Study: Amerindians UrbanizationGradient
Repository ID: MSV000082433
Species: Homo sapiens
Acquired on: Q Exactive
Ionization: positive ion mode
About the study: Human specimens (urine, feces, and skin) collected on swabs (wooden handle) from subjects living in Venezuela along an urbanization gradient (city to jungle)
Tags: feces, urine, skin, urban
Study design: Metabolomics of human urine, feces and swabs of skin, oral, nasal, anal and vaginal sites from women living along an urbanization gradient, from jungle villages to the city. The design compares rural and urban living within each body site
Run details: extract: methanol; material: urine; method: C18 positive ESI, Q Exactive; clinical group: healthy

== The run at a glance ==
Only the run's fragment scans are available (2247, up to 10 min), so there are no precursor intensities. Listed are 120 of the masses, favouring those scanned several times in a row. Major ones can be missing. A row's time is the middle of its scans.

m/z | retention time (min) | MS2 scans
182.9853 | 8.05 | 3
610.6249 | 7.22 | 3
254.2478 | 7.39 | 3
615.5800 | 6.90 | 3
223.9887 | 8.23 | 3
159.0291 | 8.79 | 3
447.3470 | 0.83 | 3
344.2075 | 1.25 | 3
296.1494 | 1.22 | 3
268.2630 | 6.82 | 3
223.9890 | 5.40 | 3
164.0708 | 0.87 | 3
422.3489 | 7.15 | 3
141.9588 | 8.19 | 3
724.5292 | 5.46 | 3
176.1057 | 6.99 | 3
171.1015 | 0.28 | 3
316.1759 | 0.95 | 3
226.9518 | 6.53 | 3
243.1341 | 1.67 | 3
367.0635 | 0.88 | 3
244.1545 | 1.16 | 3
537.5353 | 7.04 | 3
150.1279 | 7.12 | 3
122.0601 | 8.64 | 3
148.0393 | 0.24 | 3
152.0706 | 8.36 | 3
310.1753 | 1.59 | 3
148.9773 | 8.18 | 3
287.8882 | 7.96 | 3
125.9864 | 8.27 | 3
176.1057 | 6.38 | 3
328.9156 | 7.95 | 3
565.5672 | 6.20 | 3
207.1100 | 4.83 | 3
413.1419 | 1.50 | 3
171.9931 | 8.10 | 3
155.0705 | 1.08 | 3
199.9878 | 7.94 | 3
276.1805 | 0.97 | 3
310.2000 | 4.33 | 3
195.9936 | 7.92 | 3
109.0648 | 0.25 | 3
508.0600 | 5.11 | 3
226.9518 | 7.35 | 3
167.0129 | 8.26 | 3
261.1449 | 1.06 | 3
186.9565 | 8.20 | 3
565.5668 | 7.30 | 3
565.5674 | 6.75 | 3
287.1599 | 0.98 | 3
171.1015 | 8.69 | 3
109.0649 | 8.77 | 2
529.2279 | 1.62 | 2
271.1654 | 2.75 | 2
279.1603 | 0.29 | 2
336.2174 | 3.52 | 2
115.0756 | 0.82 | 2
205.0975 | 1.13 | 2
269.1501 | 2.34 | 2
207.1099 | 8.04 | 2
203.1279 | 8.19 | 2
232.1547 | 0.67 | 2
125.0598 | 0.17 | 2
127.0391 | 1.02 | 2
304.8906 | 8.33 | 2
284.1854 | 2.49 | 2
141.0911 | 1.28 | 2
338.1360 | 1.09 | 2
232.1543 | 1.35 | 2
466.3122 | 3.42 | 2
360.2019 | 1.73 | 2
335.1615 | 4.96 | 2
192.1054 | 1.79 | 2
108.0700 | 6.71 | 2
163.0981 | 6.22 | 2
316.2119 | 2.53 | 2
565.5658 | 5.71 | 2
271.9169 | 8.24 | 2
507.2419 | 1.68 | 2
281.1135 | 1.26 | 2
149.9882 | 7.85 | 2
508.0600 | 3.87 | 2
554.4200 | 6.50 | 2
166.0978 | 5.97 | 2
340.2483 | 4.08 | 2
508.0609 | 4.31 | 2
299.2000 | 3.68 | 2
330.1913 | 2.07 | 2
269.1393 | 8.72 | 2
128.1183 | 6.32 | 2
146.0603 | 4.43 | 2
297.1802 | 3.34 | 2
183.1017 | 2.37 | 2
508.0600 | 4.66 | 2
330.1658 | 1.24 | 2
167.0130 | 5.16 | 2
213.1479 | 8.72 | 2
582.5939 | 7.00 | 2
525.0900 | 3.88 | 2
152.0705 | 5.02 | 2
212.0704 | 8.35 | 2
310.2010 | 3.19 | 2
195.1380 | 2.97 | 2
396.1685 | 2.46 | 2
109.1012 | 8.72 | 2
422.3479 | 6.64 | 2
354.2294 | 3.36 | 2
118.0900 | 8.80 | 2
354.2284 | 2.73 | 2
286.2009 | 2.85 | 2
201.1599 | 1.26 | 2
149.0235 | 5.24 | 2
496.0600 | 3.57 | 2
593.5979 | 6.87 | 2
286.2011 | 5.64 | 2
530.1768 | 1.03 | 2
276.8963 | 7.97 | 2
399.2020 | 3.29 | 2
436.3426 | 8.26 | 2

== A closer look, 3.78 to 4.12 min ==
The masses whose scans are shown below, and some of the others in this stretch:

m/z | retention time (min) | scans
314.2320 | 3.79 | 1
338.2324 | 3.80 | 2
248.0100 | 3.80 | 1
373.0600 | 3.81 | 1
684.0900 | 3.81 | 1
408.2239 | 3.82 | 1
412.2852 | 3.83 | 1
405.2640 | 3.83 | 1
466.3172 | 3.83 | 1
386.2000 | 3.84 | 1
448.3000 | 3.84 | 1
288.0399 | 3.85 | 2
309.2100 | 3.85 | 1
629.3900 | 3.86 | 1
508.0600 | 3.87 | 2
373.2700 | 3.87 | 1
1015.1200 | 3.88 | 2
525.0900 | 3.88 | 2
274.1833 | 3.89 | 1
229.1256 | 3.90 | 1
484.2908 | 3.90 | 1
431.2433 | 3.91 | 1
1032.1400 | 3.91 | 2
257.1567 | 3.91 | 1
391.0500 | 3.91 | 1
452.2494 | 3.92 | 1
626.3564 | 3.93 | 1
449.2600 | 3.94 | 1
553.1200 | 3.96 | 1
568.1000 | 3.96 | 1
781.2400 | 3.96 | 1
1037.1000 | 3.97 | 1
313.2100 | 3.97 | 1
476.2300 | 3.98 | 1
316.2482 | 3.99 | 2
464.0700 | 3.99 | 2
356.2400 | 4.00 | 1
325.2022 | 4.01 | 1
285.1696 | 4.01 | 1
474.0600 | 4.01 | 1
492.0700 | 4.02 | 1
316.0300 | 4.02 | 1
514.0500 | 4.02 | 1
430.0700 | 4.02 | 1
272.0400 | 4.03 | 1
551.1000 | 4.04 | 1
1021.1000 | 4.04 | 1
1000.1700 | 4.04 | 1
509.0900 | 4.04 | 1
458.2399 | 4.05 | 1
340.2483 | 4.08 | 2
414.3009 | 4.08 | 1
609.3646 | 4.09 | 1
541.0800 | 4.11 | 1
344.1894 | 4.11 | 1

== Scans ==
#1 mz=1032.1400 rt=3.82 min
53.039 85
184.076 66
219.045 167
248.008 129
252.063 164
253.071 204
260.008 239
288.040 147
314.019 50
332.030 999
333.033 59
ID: Best ion formula, uncertain: C40H38Cl2F6N3O18+. This ion alone may not settle the call.
Assigned peaks: 53.039 C4H5+; 184.076 C12H10NO+

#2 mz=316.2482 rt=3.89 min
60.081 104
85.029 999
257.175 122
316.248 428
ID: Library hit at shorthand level: CAR 10:0 | C17H33NO4 | [M+H]+. Branching and the place of the chain on the backbone are not determined.
Assigned peaks: 60.081 C3H10N+; 85.029 C4H5O2+; 257.175 C14H25O4+ loss of C3H9N; 316.248 C17H34NO4+ precursor

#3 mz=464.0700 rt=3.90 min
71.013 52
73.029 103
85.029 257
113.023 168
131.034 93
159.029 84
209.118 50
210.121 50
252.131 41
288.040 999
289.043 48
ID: Low-mass fragments fit 113.023 C5H5O3+, 85.029 C4H5O2+, 73.029 C3H5O2+, 71.013 C3H3O2+. Ranked ion formulas (unconfirmed): C15H19N3O12P+ 0.21.

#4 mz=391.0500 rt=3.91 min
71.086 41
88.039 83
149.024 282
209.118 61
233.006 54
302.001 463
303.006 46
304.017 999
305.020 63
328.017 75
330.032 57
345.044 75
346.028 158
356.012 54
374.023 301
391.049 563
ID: Mass differences fit NH3 to 374.023, CH3NO to 346.028. Low-mass fragments fit 88.039 C3H6NO2+.

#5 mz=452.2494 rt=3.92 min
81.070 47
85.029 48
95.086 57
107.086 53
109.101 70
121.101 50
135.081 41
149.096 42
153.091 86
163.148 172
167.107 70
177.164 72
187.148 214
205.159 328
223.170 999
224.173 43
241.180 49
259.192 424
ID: Ion C20H38NO10+, likely [M+NH4]+ of C20H34O10; structure open. Class: Fatty Acyls.
Assigned peaks: 81.070 C6H9+; 85.029 C4H5O2+; 95.086 C7H11+; 107.086 C8H11+; 109.101 C8H13+; 121.101 C9H13+; 135.081 C9H11O+; 149.096 C10H13O+; 153.091 C9H13O2+; 163.148 C12H19+; 167.107 C10H15O2+; 177.164 C13H21+; 187.148 C14H19+; 205.159 C14H21O+; 223.170 C14H23O2+; 241.180 C14H25O3+; 259.192 C14H27O4+ loss of C6H11NO6

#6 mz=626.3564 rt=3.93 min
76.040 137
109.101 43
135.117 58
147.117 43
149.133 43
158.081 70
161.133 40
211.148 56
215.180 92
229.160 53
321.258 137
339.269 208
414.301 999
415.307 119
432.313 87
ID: Ion C32H52NO11+, likely [M+H]+ of C32H51NO11; structure open. Class: Steroids and steroid derivatives.
Assigned peaks: 76.040 C2H6NO2+; 109.101 C8H13+; 135.117 C10H15+; 147.117 C11H15+; 149.133 C11H17+; 158.081 C7H12NO3+; 161.133 C12H17+; 211.148 C16H19+; 215.180 C16H23+; 229.160 C16H21O+; 321.258 C24H33+; 339.269 C24H35O+; 414.301 C26H40NO3+; 432.313 C26H42NO4+ loss of C6H10O7
Possible structures for C32H51NO11 [M+H]+ (probability): Glycochenodeoxycholic acid 3-glucuronide, CC(CCC(=O)NCC(=O)O)C1CCC2C3C(O)CC4CC(OC5OC(C(=O)O)C(O)C(O)C5O)CCC4(C)C3CCC12C: 17%; CC(CCC(=O)NCC(=O)O)C1CCC2C3CCC4CC(OC5OC(C(=O)O)C(O)C(O)C5O)CCC4(C)C3CC(O)C12C (in silico): 12%; other: 71%

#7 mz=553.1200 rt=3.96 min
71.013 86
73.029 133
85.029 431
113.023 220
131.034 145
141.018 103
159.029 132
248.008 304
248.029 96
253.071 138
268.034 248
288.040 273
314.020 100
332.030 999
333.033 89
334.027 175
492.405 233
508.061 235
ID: Mass differences fit C2H7N to 508.061. Low-mass fragments fit 113.023 C5H5O3+, 85.029 C4H5O2+, 73.029 C3H5O2+, 71.013 C3H3O2+.

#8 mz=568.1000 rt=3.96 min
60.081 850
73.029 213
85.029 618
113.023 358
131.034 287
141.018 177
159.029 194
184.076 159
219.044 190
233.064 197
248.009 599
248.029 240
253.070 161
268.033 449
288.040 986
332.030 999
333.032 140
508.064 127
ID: Low-mass fragments fit 113.023 C5H5O3+, 85.029 C4H5O2+, 73.029 C3H5O2+, 60.081 C3H10N+.

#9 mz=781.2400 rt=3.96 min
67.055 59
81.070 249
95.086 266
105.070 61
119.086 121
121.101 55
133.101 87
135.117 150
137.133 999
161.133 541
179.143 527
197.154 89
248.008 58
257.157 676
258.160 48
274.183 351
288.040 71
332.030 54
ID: Low-mass fragments fit 161.133 C12H17+, 137.133 C10H17+, 135.117 C10H15+, 133.101 C10H13+, 121.101 C9H13+, 119.086 C9H11+, 105.070 C8H9+, 95.086 C7H11+, 81.070 C6H9+, 67.055 C5H7+.

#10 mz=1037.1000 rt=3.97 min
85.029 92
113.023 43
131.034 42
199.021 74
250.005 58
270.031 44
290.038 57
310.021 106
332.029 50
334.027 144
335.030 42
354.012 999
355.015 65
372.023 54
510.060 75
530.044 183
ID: Ion C40H34Cl2F6N2NaO18+, likely [2M+Na]+ of C20H17ClF3NO9; structure open. This ion alone may not settle the call.
Assigned peaks: 85.029 C4H5O2+; 113.023 C5H5O3+

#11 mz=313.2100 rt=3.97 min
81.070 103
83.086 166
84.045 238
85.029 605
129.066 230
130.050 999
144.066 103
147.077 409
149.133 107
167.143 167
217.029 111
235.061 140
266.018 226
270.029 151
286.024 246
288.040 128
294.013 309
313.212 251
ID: Low-mass fragments fit 147.077 C5H11N2O3+, 85.029 C4H5O2+, 84.045 C4H6NO+, 83.086 C6H11+, 81.070 C6H9+.

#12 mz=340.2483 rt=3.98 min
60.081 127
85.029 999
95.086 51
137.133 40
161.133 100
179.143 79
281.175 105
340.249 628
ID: Fragments are those of a acylcarnitine. Mass fits CAR 12:2, C19H33NO4, as [M+H]+.
Assigned peaks: 60.081 C3H10N+; 85.029 C4H5O2+; 95.086 C7H11+; 137.133 C10H17+; 161.133 C12H17+ loss of C7H17NO4; 179.143 C12H19O+ loss of C7H15NO3; 281.175 C16H25O4+ loss of C3H9N; 340.249 C19H34NO4+ precursor

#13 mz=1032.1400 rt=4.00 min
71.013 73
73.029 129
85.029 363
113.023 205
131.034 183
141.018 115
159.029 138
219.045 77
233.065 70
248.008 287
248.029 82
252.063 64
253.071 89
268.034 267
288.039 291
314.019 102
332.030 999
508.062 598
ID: Ion C40H38Cl2F6N3O18+, likely [2M+NH4]+ of C20H17ClF3NO9; structure open. This ion alone may not settle the call.
Assigned peaks: 71.013 C3H3O2+; 73.029 C3H5O2+; 85.029 C4H5O2+; 113.023 C5H5O3+; 131.034 C5H7O4+; 141.018 C6H5O4+; 159.029 C6H7O5+

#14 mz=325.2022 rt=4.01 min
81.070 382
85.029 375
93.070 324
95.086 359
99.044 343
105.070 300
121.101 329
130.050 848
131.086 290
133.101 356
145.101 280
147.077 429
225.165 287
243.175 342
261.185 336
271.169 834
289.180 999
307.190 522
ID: Ion formula C18H29O5+; adduct and structure open.
Assigned peaks: 81.070 C6H9+; 85.029 C4H5O2+; 93.070 C7H9+; 95.086 C7H11+; 99.044 C5H7O2+; 105.070 C8H9+; 121.101 C9H13+; 131.086 C10H11+ loss of C8H18O5; 133.101 C10H13+ loss of C8H16O5; 145.101 C11H13+ loss of C7H16O5; 225.165 C17H21+; 243.175 C17H23O+; 261.185 C17H25O2+ loss of CH2O2 + H2O; 271.169 C18H23O2+ loss of 3 H2O; 289.180 C18H25O3+ loss of 2 H2O; 307.190 C18H27O4+ loss of H2O

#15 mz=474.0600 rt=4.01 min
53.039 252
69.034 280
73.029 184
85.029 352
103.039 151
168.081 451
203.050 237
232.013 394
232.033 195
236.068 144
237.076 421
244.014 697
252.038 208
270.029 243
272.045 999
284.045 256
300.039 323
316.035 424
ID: Low-mass fragments fit 103.039 C4H7O3+, 85.029 C4H5O2+, 73.029 C3H5O2+, 69.034 C4H5O+, 53.039 C4H5+.

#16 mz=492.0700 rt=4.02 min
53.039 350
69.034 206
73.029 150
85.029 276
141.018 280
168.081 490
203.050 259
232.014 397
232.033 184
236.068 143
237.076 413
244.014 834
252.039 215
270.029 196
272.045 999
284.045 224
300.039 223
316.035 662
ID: Low-mass fragments fit 85.029 C4H5O2+, 73.029 C3H5O2+, 69.034 C4H5O+, 53.039 C4H5+.

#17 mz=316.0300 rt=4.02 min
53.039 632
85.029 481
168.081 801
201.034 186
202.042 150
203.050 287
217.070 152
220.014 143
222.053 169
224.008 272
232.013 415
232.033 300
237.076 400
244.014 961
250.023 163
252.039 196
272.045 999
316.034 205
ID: Low-mass fragments fit 85.029 C4H5O2+, 53.039 C4H5+.

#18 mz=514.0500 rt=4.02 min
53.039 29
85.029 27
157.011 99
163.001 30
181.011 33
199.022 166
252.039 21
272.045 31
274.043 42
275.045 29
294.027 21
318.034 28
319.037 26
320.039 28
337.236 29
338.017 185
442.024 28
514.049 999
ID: Mass differences fit C6H8O6 to 338.017. Low-mass fragments fit 85.029 C4H5O2+, 53.039 C4H5+.

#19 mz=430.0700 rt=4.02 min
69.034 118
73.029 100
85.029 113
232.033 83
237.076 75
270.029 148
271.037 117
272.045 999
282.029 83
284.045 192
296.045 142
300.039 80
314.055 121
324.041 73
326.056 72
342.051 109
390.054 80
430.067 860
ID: Low-mass fragments fit 85.029 C4H5O2+, 73.029 C3H5O2+, 69.034 C4H5O+. Ranked ion formulas (unconfirmed): C15H22NNaO8PS+ 0.09.

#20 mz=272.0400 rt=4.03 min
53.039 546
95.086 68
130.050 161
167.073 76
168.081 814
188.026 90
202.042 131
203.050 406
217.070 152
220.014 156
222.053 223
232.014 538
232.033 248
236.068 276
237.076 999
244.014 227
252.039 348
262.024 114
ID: Low-mass fragments fit 130.050 C5H8NO3+, 53.039 C4H5+.

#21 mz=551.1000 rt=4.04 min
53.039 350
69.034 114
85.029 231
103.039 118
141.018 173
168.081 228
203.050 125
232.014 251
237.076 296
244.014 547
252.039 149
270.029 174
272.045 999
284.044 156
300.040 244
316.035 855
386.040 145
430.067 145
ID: Low-mass fragments fit 103.039 C4H7O3+, 85.029 C4H5O2+, 69.034 C4H5O+, 53.039 C4H5+.

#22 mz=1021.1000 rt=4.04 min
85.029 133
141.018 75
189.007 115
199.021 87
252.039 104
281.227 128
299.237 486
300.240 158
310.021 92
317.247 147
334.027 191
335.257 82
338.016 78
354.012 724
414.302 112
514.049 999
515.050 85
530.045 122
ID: Low-mass fragments fit 85.029 C4H5O2+.

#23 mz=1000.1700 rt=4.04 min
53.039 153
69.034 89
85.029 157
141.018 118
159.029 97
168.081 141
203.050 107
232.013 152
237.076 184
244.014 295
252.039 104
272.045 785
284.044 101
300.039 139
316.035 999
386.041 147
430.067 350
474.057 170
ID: Low-mass fragments fit 85.029 C4H5O2+, 69.034 C4H5O+, 53.039 C4H5+.

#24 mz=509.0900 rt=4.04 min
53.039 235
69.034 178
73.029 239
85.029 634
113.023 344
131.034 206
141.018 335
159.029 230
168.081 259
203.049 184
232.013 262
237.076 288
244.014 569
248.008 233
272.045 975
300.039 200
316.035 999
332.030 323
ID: Ranked ion formulas (unconfirmed): C18H25N2O11S2+ 0.74. If right, neutral C18H24N2O11S2, [M+H]+. Under C18H25N2O11S2+: fragment formulas: 332.030 C8H14NO11S+, 316.035 C8H14NO10S+, 300.039 C8H14NO9S+, 272.045 C7H14NO8S+, 248.008 C4H10NO9S+, 244.014 C5H10NO8S+, 232.013 C4H10NO8S+, 168.081 C12H10N+, 141.018 C6H5O4+, 131.034 C5H7O4+, 113.023 C5H5O3+, 85.029 C4H5O2+, 73.029 C3H5O2+, 69.034 C4H5O+, 53.039 C4H5+.

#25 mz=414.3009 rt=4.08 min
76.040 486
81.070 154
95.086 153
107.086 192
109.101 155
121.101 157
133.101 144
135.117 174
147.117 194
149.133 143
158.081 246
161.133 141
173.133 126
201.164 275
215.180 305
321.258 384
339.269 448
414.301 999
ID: Ion formula C26H40NO3+; adduct and structure open. Class: Steroids and steroid derivatives.
Assigned peaks: 76.040 C2H6NO2+; 81.070 C6H9+; 95.086 C7H11+; 107.086 C8H11+; 109.101 C8H13+; 121.101 C9H13+; 133.101 C10H13+; 135.117 C10H15+; 147.117 C11H15+; 149.133 C11H17+; 158.081 C7H12NO3+; 161.133 C12H17+; 173.133 C13H17+; 201.164 C15H21+; 215.180 C16H23+ loss of C10H17NO3; 321.258 C24H33+ loss of C2H7NO3; 339.269 C24H35O+ loss of C2H5NO2; 414.301 C26H40NO3+ precursor

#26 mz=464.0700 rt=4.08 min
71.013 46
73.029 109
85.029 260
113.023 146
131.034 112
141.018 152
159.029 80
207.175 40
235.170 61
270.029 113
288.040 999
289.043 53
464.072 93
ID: Low-mass fragments fit 113.023 C5H5O3+, 85.029 C4H5O2+, 73.029 C3H5O2+.

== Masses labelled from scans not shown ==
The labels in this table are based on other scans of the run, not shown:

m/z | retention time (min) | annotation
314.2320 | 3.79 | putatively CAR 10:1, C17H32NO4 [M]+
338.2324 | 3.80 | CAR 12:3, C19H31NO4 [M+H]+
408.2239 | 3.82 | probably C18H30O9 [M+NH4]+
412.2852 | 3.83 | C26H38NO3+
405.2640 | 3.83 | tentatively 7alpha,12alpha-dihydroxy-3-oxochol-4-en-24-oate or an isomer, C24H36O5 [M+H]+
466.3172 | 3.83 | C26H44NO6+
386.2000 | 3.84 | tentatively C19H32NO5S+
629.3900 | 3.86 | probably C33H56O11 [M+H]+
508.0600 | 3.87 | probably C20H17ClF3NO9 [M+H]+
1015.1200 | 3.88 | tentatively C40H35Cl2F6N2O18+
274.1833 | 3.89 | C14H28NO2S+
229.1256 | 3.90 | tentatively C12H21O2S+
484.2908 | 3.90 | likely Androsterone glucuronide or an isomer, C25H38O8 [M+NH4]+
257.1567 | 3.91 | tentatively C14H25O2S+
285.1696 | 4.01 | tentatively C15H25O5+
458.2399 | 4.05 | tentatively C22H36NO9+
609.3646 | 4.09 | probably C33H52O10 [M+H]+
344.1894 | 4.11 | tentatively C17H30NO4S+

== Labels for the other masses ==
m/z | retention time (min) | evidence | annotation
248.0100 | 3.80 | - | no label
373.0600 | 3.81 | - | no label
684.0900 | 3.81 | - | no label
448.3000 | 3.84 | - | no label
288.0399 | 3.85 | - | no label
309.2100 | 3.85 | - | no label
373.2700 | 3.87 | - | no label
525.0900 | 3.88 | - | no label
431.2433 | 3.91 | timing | probably [M+H-2H2O]+ of the molecule that gives 484.2908 (likely Androsterone glucuronide or an isomer)
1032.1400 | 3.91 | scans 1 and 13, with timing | probably [2M+NH4]+ of the molecule that gives 508.0600 (C20H17ClF3NO9)
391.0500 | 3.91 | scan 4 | no label
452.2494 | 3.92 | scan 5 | probably C20H34O10 [M+NH4]+
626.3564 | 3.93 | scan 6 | probably C32H51NO11 [M+H]+
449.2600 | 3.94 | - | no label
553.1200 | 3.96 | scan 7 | no label
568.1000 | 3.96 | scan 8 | no label
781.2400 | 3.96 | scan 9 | no label
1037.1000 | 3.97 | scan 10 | probably C20H17ClF3NO9 [2M+Na]+
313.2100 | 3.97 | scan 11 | no label
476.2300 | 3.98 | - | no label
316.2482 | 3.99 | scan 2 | putatively CAR 10:0, C17H33NO4 [M+H]+
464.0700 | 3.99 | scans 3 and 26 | no label
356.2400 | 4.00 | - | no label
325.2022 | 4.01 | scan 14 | C18H29O5+
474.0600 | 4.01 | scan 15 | no label
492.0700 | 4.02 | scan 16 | no label
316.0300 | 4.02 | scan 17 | no label
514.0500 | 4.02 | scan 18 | no label
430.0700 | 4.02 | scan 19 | no label
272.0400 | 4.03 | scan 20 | no label
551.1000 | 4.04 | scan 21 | no label
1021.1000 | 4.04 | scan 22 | no label
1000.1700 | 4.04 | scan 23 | no label
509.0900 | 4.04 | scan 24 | no label
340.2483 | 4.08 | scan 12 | CAR 12:2, C19H33NO4 [M+H]+
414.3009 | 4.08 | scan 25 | C26H40NO3+
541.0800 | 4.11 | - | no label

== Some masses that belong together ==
- At 3.87 min, 2 masses probably come from one molecule, C20H17ClF3NO9: 508.0600 [M+H]+ and 1032.1400 [2M+NH4]+.
- At 3.90 min, 2 masses probably come from one molecule, likely Androsterone glucuronide or an isomer (C25H38O8): 484.2908 [M+NH4]+ and 431.2433 [M+H-2H2O]+.